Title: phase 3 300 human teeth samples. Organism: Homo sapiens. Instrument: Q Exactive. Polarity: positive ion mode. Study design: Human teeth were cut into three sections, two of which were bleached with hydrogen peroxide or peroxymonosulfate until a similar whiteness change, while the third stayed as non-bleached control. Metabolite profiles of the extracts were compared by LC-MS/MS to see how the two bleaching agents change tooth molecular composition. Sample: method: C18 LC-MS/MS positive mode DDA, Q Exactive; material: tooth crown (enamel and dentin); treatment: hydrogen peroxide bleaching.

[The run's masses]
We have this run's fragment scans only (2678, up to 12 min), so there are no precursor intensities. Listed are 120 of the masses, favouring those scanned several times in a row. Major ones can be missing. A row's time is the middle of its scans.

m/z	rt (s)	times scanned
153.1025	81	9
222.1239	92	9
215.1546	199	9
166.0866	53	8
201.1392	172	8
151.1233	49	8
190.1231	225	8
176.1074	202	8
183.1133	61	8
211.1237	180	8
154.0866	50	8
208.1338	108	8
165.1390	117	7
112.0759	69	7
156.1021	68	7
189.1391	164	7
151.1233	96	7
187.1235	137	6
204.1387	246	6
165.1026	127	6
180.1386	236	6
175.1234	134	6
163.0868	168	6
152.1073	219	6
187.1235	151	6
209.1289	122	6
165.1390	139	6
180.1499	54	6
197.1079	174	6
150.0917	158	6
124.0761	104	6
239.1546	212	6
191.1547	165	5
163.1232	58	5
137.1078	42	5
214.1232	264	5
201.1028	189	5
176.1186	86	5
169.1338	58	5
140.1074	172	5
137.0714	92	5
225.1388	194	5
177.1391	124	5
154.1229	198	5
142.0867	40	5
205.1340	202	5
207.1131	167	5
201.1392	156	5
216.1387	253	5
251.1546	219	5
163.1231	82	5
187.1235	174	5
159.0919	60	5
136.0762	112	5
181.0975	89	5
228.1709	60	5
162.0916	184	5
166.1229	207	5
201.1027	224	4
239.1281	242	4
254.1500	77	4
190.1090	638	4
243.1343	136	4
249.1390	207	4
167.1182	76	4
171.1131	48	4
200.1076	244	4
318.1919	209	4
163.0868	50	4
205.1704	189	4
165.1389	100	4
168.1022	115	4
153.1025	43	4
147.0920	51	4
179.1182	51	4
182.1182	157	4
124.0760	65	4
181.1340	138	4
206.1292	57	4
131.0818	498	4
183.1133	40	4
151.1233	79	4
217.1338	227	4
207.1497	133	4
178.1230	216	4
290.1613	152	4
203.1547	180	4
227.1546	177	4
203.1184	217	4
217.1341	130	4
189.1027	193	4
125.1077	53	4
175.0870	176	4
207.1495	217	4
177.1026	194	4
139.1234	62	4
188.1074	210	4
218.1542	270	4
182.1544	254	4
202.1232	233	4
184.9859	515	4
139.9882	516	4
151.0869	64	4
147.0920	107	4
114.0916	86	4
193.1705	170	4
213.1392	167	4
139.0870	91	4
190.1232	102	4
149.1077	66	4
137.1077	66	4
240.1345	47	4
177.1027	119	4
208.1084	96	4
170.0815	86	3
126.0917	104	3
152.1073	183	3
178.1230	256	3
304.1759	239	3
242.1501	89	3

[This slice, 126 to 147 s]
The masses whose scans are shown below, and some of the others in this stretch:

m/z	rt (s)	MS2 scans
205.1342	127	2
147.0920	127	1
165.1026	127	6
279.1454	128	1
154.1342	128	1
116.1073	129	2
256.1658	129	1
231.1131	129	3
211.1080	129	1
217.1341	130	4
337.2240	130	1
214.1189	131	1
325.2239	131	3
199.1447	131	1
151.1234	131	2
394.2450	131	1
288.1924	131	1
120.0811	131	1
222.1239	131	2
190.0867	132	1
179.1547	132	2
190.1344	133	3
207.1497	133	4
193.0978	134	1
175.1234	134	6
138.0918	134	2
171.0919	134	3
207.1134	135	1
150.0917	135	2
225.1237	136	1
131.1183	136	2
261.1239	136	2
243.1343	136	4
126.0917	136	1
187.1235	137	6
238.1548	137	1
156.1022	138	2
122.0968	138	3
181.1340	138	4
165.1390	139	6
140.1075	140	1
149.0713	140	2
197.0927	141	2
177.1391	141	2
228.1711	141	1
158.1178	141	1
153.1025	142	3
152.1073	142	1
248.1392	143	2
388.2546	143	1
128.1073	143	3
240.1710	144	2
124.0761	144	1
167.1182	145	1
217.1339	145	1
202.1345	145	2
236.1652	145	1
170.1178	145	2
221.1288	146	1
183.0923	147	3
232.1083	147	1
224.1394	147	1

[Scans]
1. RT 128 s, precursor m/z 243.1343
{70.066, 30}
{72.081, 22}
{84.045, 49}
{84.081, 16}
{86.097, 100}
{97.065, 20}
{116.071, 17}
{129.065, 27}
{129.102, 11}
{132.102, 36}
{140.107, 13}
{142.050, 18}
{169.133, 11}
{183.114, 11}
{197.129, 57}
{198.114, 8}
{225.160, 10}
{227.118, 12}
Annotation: The ion is C11H19N2O4+. Estimated probability 1.00.
Peaks:
198.114: C10H16NO3+ (CH3NO lost)
197.129: C10H17N2O2+ (CH2O2 lost)
183.114: C9H15N2O2+ (C2H4O2 lost)
169.133: C9H17N2O+ (C2H2O3 lost)
142.050: C6H8NO3+
140.107: C8H14NO+
132.102: C6H14NO2+
129.102: C6H13N2O+
129.065: C5H9N2O2+
116.071: C5H10NO2+
97.065: C6H9O+
86.097: C5H12N+
84.081: C5H10N+
84.045: C4H6NO+
72.081: C4H10N+
70.066: C4H8N+

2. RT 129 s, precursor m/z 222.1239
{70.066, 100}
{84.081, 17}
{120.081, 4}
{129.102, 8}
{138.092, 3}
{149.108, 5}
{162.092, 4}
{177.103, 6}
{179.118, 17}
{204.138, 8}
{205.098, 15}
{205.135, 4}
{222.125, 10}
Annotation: The ion is C11H16N3O2+. Estimated probability 0.98.
Peaks:
222.125: precursor
205.098: C11H13N2O2+ (NH3 lost)
179.118: C10H15N2O+ (HNCO lost)
177.103: C10H13N2O+ (CH3NO lost)
149.108: C9H13N2+ (C2H3NO2 lost)
129.102: C6H13N2O+ (C5H3NO lost)
84.081: C5H10N+
70.066: C4H8N+

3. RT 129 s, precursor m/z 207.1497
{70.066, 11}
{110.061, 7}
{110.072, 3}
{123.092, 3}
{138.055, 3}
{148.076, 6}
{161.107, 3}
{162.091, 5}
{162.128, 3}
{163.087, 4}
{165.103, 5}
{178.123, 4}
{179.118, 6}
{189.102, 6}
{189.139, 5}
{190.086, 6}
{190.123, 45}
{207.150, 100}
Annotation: The ion is C12H19N2O+. Estimated probability 0.99.
Peaks:
207.150: precursor
190.123: C12H16NO+ (NH3 lost)
189.139: C12H17N2+ (H2O lost)
179.118: C10H15N2O+ (C2H4 lost)
178.123: C11H16NO+ (CH3N lost)
165.103: C9H13N2O+ (C3H6 lost)
163.087: C9H11N2O+ (C3H8 lost)
162.128: C11H16N+ (CH3NO lost)
162.091: C10H12NO+ (C2H7N lost)
161.107: C10H13N2+ (C2H6O lost)
148.076: C9H10NO+ (C3H9N lost)
123.092: C7H11N2+ (C5H8O lost)
110.061: C6H8NO+ (C6H11N lost)
70.066: C4H8N+

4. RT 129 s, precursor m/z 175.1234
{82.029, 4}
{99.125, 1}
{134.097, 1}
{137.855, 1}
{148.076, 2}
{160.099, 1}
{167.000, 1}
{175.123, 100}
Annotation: Tentative composition C11H15N2+. A better scan would help confirm this.

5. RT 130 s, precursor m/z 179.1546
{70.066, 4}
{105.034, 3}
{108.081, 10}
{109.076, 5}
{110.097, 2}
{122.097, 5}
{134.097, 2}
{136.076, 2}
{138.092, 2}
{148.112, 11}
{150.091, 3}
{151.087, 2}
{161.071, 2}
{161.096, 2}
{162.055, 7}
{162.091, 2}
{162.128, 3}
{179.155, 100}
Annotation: The ion is C11H19N2+. Estimated probability 0.99.
Peaks:
179.155: precursor
162.128: C11H16N+ (NH3 lost)
148.112: C10H14N+ (CH5N lost)
134.097: C9H12N+ (C2H7N lost)
122.097: C8H12N+ (C3H7N lost)
110.097: C7H12N+ (C4H7N lost)
109.076: C6H9N2+ (C5H10 lost)
108.081: C7H10N+ (C4H9N lost)
70.066: C4H8N+

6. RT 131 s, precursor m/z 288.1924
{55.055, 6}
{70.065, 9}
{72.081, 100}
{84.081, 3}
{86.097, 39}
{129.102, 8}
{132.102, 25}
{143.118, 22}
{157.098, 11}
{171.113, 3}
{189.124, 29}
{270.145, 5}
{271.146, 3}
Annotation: Ion C13H26N3O4+, likely [M+H]+ of C13H25N3O4; structure open. Estimated probability 0.99.
Peaks:
189.124: C8H17N2O3+ (C5H9NO lost)
157.098: C7H13N2O2+
143.118: C7H15N2O+
132.102: C6H14NO2+
129.102: C6H13N2O+
86.097: C5H12N+
72.081: C4H10N+
70.065: C4H8N+
55.055: C4H7+
Chance of each structure for C13H25N3O4 [M+H]+:
Val-Gly-Ile, CCC(C)C(NC(=O)CNC(=O)C(N)C(C)C)C(=O)O, p=0.36
Val-Gly-Leu, CC(C)CC(NC(=O)CNC(=O)C(N)C(C)C)C(=O)O, p=0.09
not listed, p=0.55

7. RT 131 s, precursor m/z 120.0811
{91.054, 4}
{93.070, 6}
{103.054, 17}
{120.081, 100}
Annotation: The ion is C8H10N+. Estimated probability 1.00.
Peaks:
120.081: precursor
103.054: C8H7+ (NH3 lost)
93.070: C7H9+ (HCN lost)
91.054: C7H7+ (CH3N lost)

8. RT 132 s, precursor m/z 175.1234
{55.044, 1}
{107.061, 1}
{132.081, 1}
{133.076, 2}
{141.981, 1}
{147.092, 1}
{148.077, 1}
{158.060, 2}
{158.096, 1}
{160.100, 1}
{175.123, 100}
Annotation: Ion C11H15N2+, likely [M+H]+ of C11H14N2; structure open. Estimated probability 0.80.
Peaks:
175.123: precursor
160.100: C10H12N2+•
158.096: C11H12N+ (NH3 lost)
147.092: C9H11N2+ (C2H4 lost)
133.076: C8H9N2+ (C3H6 lost)
132.081: C9H10N+ (C2H5N lost)
107.061: C6H7N2+ (C5H8 lost)
Chance of each structure for C11H14N2 [M+H]+:
2,8-dimethyl-2,3-dihydroquinolin-5-amine, Cc1ccc(N)c2c1=NC(C)CC=2, p=0.16
6-ethynyl-2-methyl-5-propan-2-ylpyridin-3-amine, C#Cc1nc(C)c(N)cc1C(C)C, p=0.08
3-(ethylideneamino)-4-prop-1-en-2-ylaniline, C=C(C)c1ccc(N)cc1N=CC, p=0.06
1,2,3,5,6,7-hexahydrodicyclopenta[b,e]pyridin-8-amine, Nc1c2c(nc3c1CCC3)CCC2, p=0.04
not listed, p=0.66

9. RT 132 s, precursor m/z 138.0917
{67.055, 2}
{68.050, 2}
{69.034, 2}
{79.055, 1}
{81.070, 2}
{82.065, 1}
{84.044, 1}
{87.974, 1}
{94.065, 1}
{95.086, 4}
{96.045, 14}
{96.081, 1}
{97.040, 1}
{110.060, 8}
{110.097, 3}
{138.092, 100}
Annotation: The ion is C8H12NO+. Estimated probability 0.96.
Peaks:
138.092: precursor
110.097: C7H12N+ (CO lost)
110.060: C6H8NO+ (C2H4 lost)
96.081: C6H10N+ (C2H2O lost)
96.045: C5H6NO+ (C3H6 lost)
95.086: C7H11+ (HNCO lost)
94.065: C6H8N+ (C2H4O lost)
84.044: C4H6NO+ (C4H6 lost)
82.065: C5H8N+ (C3H4O lost)
81.070: C6H9+ (C2H3NO lost)
79.055: C6H7+ (C2H5NO lost)
69.034: C4H5O+ (C4H7N lost)
68.050: C4H6N+ (C4H6O lost)
67.055: C5H7+ (C3H5NO lost)

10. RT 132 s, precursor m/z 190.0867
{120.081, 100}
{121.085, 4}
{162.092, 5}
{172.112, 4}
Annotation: Tentative composition C11H12NO2+. Estimated probability 0.81.
Peaks:
162.092: C10H12NO+ (CO lost)
120.081: C8H10N+ (C3H2O2 lost)

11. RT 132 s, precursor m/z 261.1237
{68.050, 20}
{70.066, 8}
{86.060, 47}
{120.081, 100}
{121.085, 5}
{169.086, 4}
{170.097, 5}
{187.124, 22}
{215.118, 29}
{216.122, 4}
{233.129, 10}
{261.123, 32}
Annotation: Likely cyclo(-L-Phe-D-6-Hyp), O=C1C(Cc2ccccc2)N=C(O)C2(O)CCCN12 or a close isomer (C14H16N2O3, [M+H]+). Estimated probability 0.73. Class: Carboxylic acids and derivatives.
Peaks:
261.123: precursor
233.129: C13H17N2O2+ (CO lost)
215.118: C13H15N2O+ (CH2O2 lost)
187.124: C12H15N2+ (C2H2O3 lost)
170.097: C12H12N+ (C2H5NO3 lost)
120.081: C8H10N+
86.060: C4H8NO+
70.066: C4H8N+
68.050: C4H6N+

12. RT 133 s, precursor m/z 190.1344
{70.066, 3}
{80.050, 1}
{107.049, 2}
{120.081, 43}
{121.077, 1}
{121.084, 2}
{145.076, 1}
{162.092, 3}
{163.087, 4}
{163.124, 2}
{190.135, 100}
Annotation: Tentative composition C11H16N3+. A better scan would help confirm this. Estimated probability 0.88.
Peaks:
190.135: precursor
120.081: C8H10N+ (C3H6N2 lost)
70.066: C4H8N+

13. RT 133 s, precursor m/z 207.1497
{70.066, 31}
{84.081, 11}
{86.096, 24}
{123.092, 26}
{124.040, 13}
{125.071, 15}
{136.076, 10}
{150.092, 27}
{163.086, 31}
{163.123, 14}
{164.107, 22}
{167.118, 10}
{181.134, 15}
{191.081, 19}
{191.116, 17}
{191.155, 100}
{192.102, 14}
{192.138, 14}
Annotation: Ion C12H19N2O+, likely [M+H]+ of C12H18N2O; structure open. A better scan would help confirm this. Estimated probability 0.80.
Peaks:
181.134: C10H17N2O+ (C2H2 lost)
167.118: C9H15N2O+ (C3H4 lost)
164.107: C10H14NO+ (C2H5N lost)
163.123: C10H15N2+ (C2H4O lost)
163.086: C9H11N2O+ (C3H8 lost)
150.092: C9H12NO+ (C3H7N lost)
136.076: C8H10NO+ (C4H9N lost)
125.071: C6H9N2O+ (C6H10 lost)
123.092: C7H11N2+ (C5H8O lost)
86.096: C5H12N+
84.081: C5H10N+
70.066: C4H8N+
Chance of each structure for C12H18N2O [M+H]+:
N-[4-(2-aminoethyl)phenyl]butanamide, CCCC(=O)Nc1ccc(CCN)cc1, p=0.21
not listed, p=0.79

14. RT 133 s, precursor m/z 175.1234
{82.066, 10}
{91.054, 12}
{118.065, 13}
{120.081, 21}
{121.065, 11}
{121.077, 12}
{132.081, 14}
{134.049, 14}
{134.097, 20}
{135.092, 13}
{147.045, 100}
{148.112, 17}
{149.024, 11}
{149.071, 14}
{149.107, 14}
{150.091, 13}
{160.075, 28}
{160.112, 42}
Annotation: Tentative composition C11H15N2+. A better scan would help confirm this. Some main peaks are unassigned, so the spectrum may be mixed.

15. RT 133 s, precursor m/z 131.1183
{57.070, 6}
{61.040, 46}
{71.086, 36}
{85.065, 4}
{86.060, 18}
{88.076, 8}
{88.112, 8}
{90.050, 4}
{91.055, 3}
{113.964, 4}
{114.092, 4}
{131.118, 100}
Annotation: Ion C6H15N2O+, likely [M+H]+ of C6H14N2O; structure open. Estimated probability 0.97.
Peaks:
131.118: precursor
114.092: C6H12NO+ (NH3 lost)
88.112: C5H14N+ (HNCO lost)
88.076: C4H10NO+ (C2H5N lost)
86.060: C4H8NO+ (C2H7N lost)
85.065: C5H9O+ (CH6N2 lost)
71.086: C5H11+ (CH4N2O lost)
57.070: C4H9+ (C2H6N2O lost)

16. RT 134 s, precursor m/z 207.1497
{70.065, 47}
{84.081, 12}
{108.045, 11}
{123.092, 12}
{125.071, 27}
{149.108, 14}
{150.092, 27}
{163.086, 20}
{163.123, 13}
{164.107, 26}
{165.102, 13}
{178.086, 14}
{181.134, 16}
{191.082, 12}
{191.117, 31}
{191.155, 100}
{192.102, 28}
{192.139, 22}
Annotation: Tentative composition C12H19N2O+. A better scan would help confirm this. Estimated probability 0.89.
Peaks:
191.117: C11H15N2O+ (CH4 lost)
181.134: C10H17N2O+ (C2H2 lost)
165.102: C9H13N2O+ (C3H6 lost)
164.107: C10H14NO+ (C2H5N lost)
163.123: C10H15N2+ (C2H4O lost)
163.086: C9H11N2O+ (C3H8 lost)
150.092: C9H12NO+ (C3H7N lost)
149.108: C9H13N2+ (C3H6O lost)
125.071: C6H9N2O+ (C6H10 lost)
123.092: C7H11N2+ (C5H8O lost)
108.045: C6H6NO+ (C6H13N lost)
84.081: C5H10N+
70.065: C4H8N+

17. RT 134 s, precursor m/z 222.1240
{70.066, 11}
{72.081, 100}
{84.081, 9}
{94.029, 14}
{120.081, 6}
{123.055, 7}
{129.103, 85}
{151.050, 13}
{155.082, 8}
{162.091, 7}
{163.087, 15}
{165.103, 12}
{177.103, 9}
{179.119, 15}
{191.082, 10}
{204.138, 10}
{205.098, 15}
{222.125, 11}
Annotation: Ion C11H16N3O2+, likely [M+H]+ of C11H15N3O2; structure open. Estimated probability 0.79.
Peaks:
222.125: precursor
205.098: C11H13N2O2+ (NH3 lost)
191.082: C10H11N2O2+ (CH5N lost)
179.119: C10H15N2O+ (HNCO lost)
177.103: C10H13N2O+ (CH3NO lost)
165.103: C9H13N2O+ (C2H3NO lost)
163.087: C9H11N2O+ (C2H5NO lost)
162.091: C10H12NO+ (CH4N2O lost)
155.082: C7H11N2O2+ (C4H5N lost)
151.050: C7H7N2O2+ (C4H9N lost)
129.103: C6H13N2O+ (C5H3NO lost)
123.055: C6H7N2O+ (C5H9NO lost)
120.081: C8H10N+
94.029: C5H4NO+
84.081: C5H10N+
72.081: C4H10N+
70.066: C4H8N+

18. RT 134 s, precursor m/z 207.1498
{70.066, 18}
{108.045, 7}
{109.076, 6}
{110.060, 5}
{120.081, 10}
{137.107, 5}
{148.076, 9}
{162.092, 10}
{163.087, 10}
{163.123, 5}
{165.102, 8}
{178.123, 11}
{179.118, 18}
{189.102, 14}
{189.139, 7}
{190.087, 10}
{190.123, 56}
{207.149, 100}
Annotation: The ion is C12H19N2O+. Estimated probability 0.91.
Peaks:
207.149: precursor
190.123: C12H16NO+ (NH3 lost)
189.139: C12H17N2+ (H2O lost)
179.118: C10H15N2O+ (C2H4 lost)
178.123: C11H16NO+ (CH3N lost)
165.102: C9H13N2O+ (C3H6 lost)
163.123: C10H15N2+ (C2H4O lost)
163.087: C9H11N2O+ (C3H8 lost)
162.092: C10H12NO+ (C2H7N lost)
148.076: C9H10NO+ (C3H9N lost)
137.107: C8H13N2+ (C4H6O lost)
120.081: C8H10N+ (C4H9NO lost)
110.060: C6H8NO+ (C6H11N lost)
109.076: C6H9N2+ (C6H10O lost)
108.045: C6H6NO+ (C6H13N lost)
70.066: C4H8N+

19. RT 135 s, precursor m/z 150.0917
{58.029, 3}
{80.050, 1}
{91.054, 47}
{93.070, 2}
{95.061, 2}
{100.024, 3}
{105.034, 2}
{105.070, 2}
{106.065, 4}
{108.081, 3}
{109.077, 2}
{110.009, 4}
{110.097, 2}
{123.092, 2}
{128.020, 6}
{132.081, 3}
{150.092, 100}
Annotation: The ion is C9H12NO+. Estimated probability 0.97.
Peaks:
150.092: precursor
132.081: C9H10N+ (H2O lost)
108.081: C7H10N+ (C2H2O lost)
106.065: C7H8N+ (C2H4O lost)
105.070: C8H9+ (CH3NO lost)
105.034: C7H5O+ (C2H7N lost)
93.070: C7H9+ (C2H3NO lost)
91.054: C7H7+ (C2H5NO lost)
58.029: C2H4NO+ (C7H8 lost)

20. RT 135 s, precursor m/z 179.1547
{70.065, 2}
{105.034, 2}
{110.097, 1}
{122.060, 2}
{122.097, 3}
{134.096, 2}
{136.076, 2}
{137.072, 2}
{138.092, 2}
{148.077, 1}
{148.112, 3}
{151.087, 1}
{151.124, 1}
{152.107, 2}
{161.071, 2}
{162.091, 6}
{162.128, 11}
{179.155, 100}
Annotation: The ion is C11H19N2+. Estimated probability 0.95.
Peaks:
179.155: precursor
162.128: C11H16N+ (NH3 lost)
151.124: C9H15N2+ (C2H4 lost)
148.112: C10H14N+ (CH5N lost)
134.096: C9H12N+ (C2H7N lost)
122.097: C8H12N+ (C3H7N lost)
110.097: C7H12N+ (C4H7N lost)
70.065: C4H8N+

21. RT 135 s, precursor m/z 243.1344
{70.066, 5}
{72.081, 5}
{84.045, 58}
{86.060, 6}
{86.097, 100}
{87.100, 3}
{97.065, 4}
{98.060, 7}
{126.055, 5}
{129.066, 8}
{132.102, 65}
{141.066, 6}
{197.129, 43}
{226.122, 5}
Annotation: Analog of Pyroglutamylvaline (CC(C)C(NC(=O)C1CCC(=O)N1)C(=O)O); mass difference +14.0157, +CH2. Ion C11H19N2O4+, neutral C11H18N2O4. Treat the relationship as a lead only.
Peaks:
197.129: C10H17N2O2+ (CH2O2 lost)
132.102: C6H14NO2+
129.066: C5H9N2O2+
98.060: C5H8NO+
86.097: C5H12N+
84.045: C4H6NO+
72.081: C4H10N+
70.066: C4H8N+

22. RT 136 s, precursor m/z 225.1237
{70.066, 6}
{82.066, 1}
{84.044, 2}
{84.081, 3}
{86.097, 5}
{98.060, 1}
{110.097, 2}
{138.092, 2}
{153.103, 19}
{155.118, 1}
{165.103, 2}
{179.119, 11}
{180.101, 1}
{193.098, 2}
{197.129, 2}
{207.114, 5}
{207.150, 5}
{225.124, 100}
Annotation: The ion is C11H17N2O3+. Estimated probability 0.99.
Peaks:
225.124: precursor
207.114: C11H15N2O2+ (H2O lost)
197.129: C10H17N2O2+ (CO lost)
193.098: C10H13N2O2+ (CH4O lost)
180.101: C10H14NO2+ (CH3NO lost)
179.119: C10H15N2O+ (CH2O2 lost)
165.103: C9H13N2O+ (C2H4O2 lost)
155.118: C8H15N2O+ (C3H2O2 lost)
153.103: C8H13N2O+ (C3H4O2 lost)
138.092: C8H12NO+ (C3H5NO2 lost)
110.097: C7H12N+
98.060: C5H8NO+
86.097: C5H12N+
84.081: C5H10N+
84.044: C4H6NO+
82.066: C5H8N+
70.066: C4H8N+

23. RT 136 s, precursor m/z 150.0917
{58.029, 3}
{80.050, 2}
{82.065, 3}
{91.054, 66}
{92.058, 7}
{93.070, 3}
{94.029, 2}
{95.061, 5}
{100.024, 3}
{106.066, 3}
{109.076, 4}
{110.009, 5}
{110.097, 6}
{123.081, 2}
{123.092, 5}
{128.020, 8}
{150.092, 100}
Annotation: The ion is C9H12NO+. Estimated probability 0.97.
Peaks:
150.092: precursor
106.066: C7H8N+ (C2H4O lost)
93.070: C7H9+ (C2H3NO lost)
91.054: C7H7+ (C2H5NO lost)
82.065: C5H8N+ (C4H4O lost)
58.029: C2H4NO+ (C7H8 lost)

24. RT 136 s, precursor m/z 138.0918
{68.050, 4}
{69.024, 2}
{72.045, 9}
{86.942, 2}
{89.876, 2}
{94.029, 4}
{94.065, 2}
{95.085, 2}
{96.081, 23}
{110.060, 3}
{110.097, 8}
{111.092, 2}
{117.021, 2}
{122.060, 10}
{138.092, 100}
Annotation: The ion is C8H12NO+. Estimated probability 0.99.
Peaks:
138.092: precursor
122.060: C7H8NO+ (CH4 lost)
110.097: C7H12N+ (CO lost)
110.060: C6H8NO+ (C2H4 lost)
96.081: C6H10N+ (C2H2O lost)
95.085: C7H11+ (HNCO lost)
94.065: C6H8N+ (C2H4O lost)
94.029: C5H4NO+ (C3H8 lost)
72.045: C3H6NO+ (C5H6 lost)
68.050: C4H6N+ (C4H6O lost)
Chance of each structure for C8H11NO [M+H]+:
2-Acetyl-1-ethylpyrrole, CCn1cccc1C(C)=O, p=0.15
not listed, p=0.85

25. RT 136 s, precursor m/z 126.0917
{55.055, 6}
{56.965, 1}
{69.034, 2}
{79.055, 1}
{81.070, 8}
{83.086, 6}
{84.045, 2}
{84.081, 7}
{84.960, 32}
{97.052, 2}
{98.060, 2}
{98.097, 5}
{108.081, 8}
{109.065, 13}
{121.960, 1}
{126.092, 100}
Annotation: Ion C7H12NO+, likely [M+H]+ of C7H11NO; structure open. Estimated probability 0.83.
Peaks:
126.092: precursor
109.065: C7H9O+ (NH3 lost)
108.081: C7H10N+ (H2O lost)
98.097: C6H12N+ (CO lost)
98.060: C5H8NO+ (C2H4 lost)
84.081: C5H10N+ (C2H2O lost)
84.045: C4H6NO+ (C3H6 lost)
83.086: C6H11+ (HNCO lost)
81.070: C6H9+ (CH3NO lost)
79.055: C6H7+ (CH5NO lost)
69.034: C4H5O+ (C3H7N lost)
55.055: C4H7+ (C3H5NO lost)

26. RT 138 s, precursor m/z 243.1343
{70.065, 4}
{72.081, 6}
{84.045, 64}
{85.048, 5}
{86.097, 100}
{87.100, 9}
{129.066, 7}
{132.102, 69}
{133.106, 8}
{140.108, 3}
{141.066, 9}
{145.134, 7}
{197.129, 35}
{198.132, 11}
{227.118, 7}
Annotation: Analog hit: Pyroglutamylvaline | CC(C)C(NC(=O)C1CCC(=O)N1)C(=O)O | [M+H]+ | delta +14.0157 | +CH2. Formula C11H18N2O4, [M+H]+. Most simply one more CH2 (methylated form or homolog), position undetermined. The formula is firmer than the structure.
Peaks:
197.129: C10H17N2O2+ (CH2O2 lost)
132.102: C6H14NO2+
129.066: C5H9N2O2+
86.097: C5H12N+
84.045: C4H6NO+
72.081: C4H10N+
70.065: C4H8N+

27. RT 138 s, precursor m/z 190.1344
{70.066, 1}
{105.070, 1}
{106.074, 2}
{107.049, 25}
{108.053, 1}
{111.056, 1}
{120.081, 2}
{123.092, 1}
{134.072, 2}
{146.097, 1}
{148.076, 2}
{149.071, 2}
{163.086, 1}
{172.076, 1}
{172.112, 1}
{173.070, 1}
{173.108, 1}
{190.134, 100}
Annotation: The ion is C11H16N3+. A better scan would help confirm this.

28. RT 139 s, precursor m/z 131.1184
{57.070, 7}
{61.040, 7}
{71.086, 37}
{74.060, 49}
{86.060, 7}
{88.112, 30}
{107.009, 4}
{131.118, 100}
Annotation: Ion C6H15N2O+, likely [M+H]+ of C6H14N2O; structure open. Estimated probability 0.98.
Peaks:
131.118: precursor
88.112: C5H14N+ (HNCO lost)
86.060: C4H8NO+ (C2H7N lost)
74.060: C3H8NO+ (C3H7N lost)
71.086: C5H11+ (CH4N2O lost)
57.070: C4H9+ (C2H6N2O lost)
Chance of each structure for C6H14N2O [M+H]+:
pentylurea, CCCCCNC(N)=O, p=0.21
3-methylbutylurea, CC(C)CCNC(N)=O, p=0.04
not listed, p=0.75

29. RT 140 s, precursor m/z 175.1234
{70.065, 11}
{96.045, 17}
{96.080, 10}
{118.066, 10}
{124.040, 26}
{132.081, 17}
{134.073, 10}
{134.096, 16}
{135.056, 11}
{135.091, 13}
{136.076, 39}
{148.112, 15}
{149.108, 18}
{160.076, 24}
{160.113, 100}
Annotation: Tentative composition C11H15N2+.

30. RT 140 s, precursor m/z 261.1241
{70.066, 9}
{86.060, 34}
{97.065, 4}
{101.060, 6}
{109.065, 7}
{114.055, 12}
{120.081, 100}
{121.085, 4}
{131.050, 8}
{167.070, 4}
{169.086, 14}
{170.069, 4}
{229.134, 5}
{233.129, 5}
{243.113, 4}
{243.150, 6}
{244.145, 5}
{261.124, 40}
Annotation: The ion is C14H17N2O3+. Estimated probability 1.00.
Peaks:
261.124: precursor
233.129: C13H17N2O2+ (CO lost)
169.086: C9H13O3+ (C5H4N2 lost)
131.050: C9H7O+
120.081: C8H10N+
114.055: C5H8NO2+
109.065: C7H9O+
101.060: C5H9O2+
97.065: C6H9O+
86.060: C4H8NO+
70.066: C4H8N+

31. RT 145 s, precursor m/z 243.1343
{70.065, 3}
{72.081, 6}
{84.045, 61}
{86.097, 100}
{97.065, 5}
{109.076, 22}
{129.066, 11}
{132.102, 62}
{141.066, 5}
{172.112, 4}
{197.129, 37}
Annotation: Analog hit: Pyroglutamylvaline | CC(C)C(NC(=O)C1CCC(=O)N1)C(=O)O | [M+H]+ | delta +14.0157 | +CH2. That gives C11H18N2O4 ([M+H]+). The link is tentative.
Peaks:
197.129: C10H17N2O2+ (CH2O2 lost)
132.102: C6H14NO2+
129.066: C5H9N2O2+
86.097: C5H12N+
84.045: C4H6NO+
72.081: C4H10N+
70.065: C4H8N+

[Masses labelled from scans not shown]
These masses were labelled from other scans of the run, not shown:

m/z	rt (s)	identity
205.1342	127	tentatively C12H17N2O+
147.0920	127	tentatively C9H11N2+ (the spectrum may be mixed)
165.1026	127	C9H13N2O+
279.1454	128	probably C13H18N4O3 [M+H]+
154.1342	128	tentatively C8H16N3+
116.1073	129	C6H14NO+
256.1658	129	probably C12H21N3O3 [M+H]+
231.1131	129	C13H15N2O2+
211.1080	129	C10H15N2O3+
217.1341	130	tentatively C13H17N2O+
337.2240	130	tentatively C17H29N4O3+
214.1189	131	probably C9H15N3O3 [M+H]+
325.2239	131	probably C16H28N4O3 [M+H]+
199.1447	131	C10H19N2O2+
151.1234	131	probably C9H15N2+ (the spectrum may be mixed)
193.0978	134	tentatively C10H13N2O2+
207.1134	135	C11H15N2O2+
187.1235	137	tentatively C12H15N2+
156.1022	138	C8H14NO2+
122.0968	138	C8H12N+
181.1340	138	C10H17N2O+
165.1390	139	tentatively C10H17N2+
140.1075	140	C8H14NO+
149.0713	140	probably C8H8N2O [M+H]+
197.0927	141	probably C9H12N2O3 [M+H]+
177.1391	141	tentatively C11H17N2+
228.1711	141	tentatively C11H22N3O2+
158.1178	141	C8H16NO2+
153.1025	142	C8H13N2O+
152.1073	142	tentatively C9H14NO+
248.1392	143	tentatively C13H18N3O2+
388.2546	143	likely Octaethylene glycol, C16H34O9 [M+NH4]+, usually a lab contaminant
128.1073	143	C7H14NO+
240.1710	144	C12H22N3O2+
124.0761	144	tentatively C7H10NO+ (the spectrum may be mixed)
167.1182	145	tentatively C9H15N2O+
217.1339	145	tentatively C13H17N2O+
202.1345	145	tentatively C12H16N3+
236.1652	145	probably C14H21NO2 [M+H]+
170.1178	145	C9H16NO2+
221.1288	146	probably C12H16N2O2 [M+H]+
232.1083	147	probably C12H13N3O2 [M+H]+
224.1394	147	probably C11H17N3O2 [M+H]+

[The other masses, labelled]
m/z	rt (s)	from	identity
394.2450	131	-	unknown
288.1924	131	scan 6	probably C13H25N3O4 [M+H]+
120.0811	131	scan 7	C8H10N+
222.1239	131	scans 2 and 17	probably C11H15N3O2 [M+H]+
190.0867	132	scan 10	tentatively C11H12NO2+
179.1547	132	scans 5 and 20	C11H19N2+
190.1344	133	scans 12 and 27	tentatively C11H16N3+
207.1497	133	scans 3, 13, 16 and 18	probably C12H18N2O [M+H]+
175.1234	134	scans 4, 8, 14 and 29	probably C11H14N2 [M+H]+
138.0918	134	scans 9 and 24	C8H12NO+
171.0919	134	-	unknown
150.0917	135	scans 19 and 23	C9H12NO+
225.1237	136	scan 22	C11H17N2O3+
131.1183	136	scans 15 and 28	probably C6H14N2O [M+H]+
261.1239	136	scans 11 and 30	likely cyclo(-L-Phe-D-6-Hyp) or an isomer, C14H16N2O3 [M+H]+
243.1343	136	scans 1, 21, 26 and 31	probably C11H18N2O4 [M+H]+
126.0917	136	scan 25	probably C7H11NO [M+H]+
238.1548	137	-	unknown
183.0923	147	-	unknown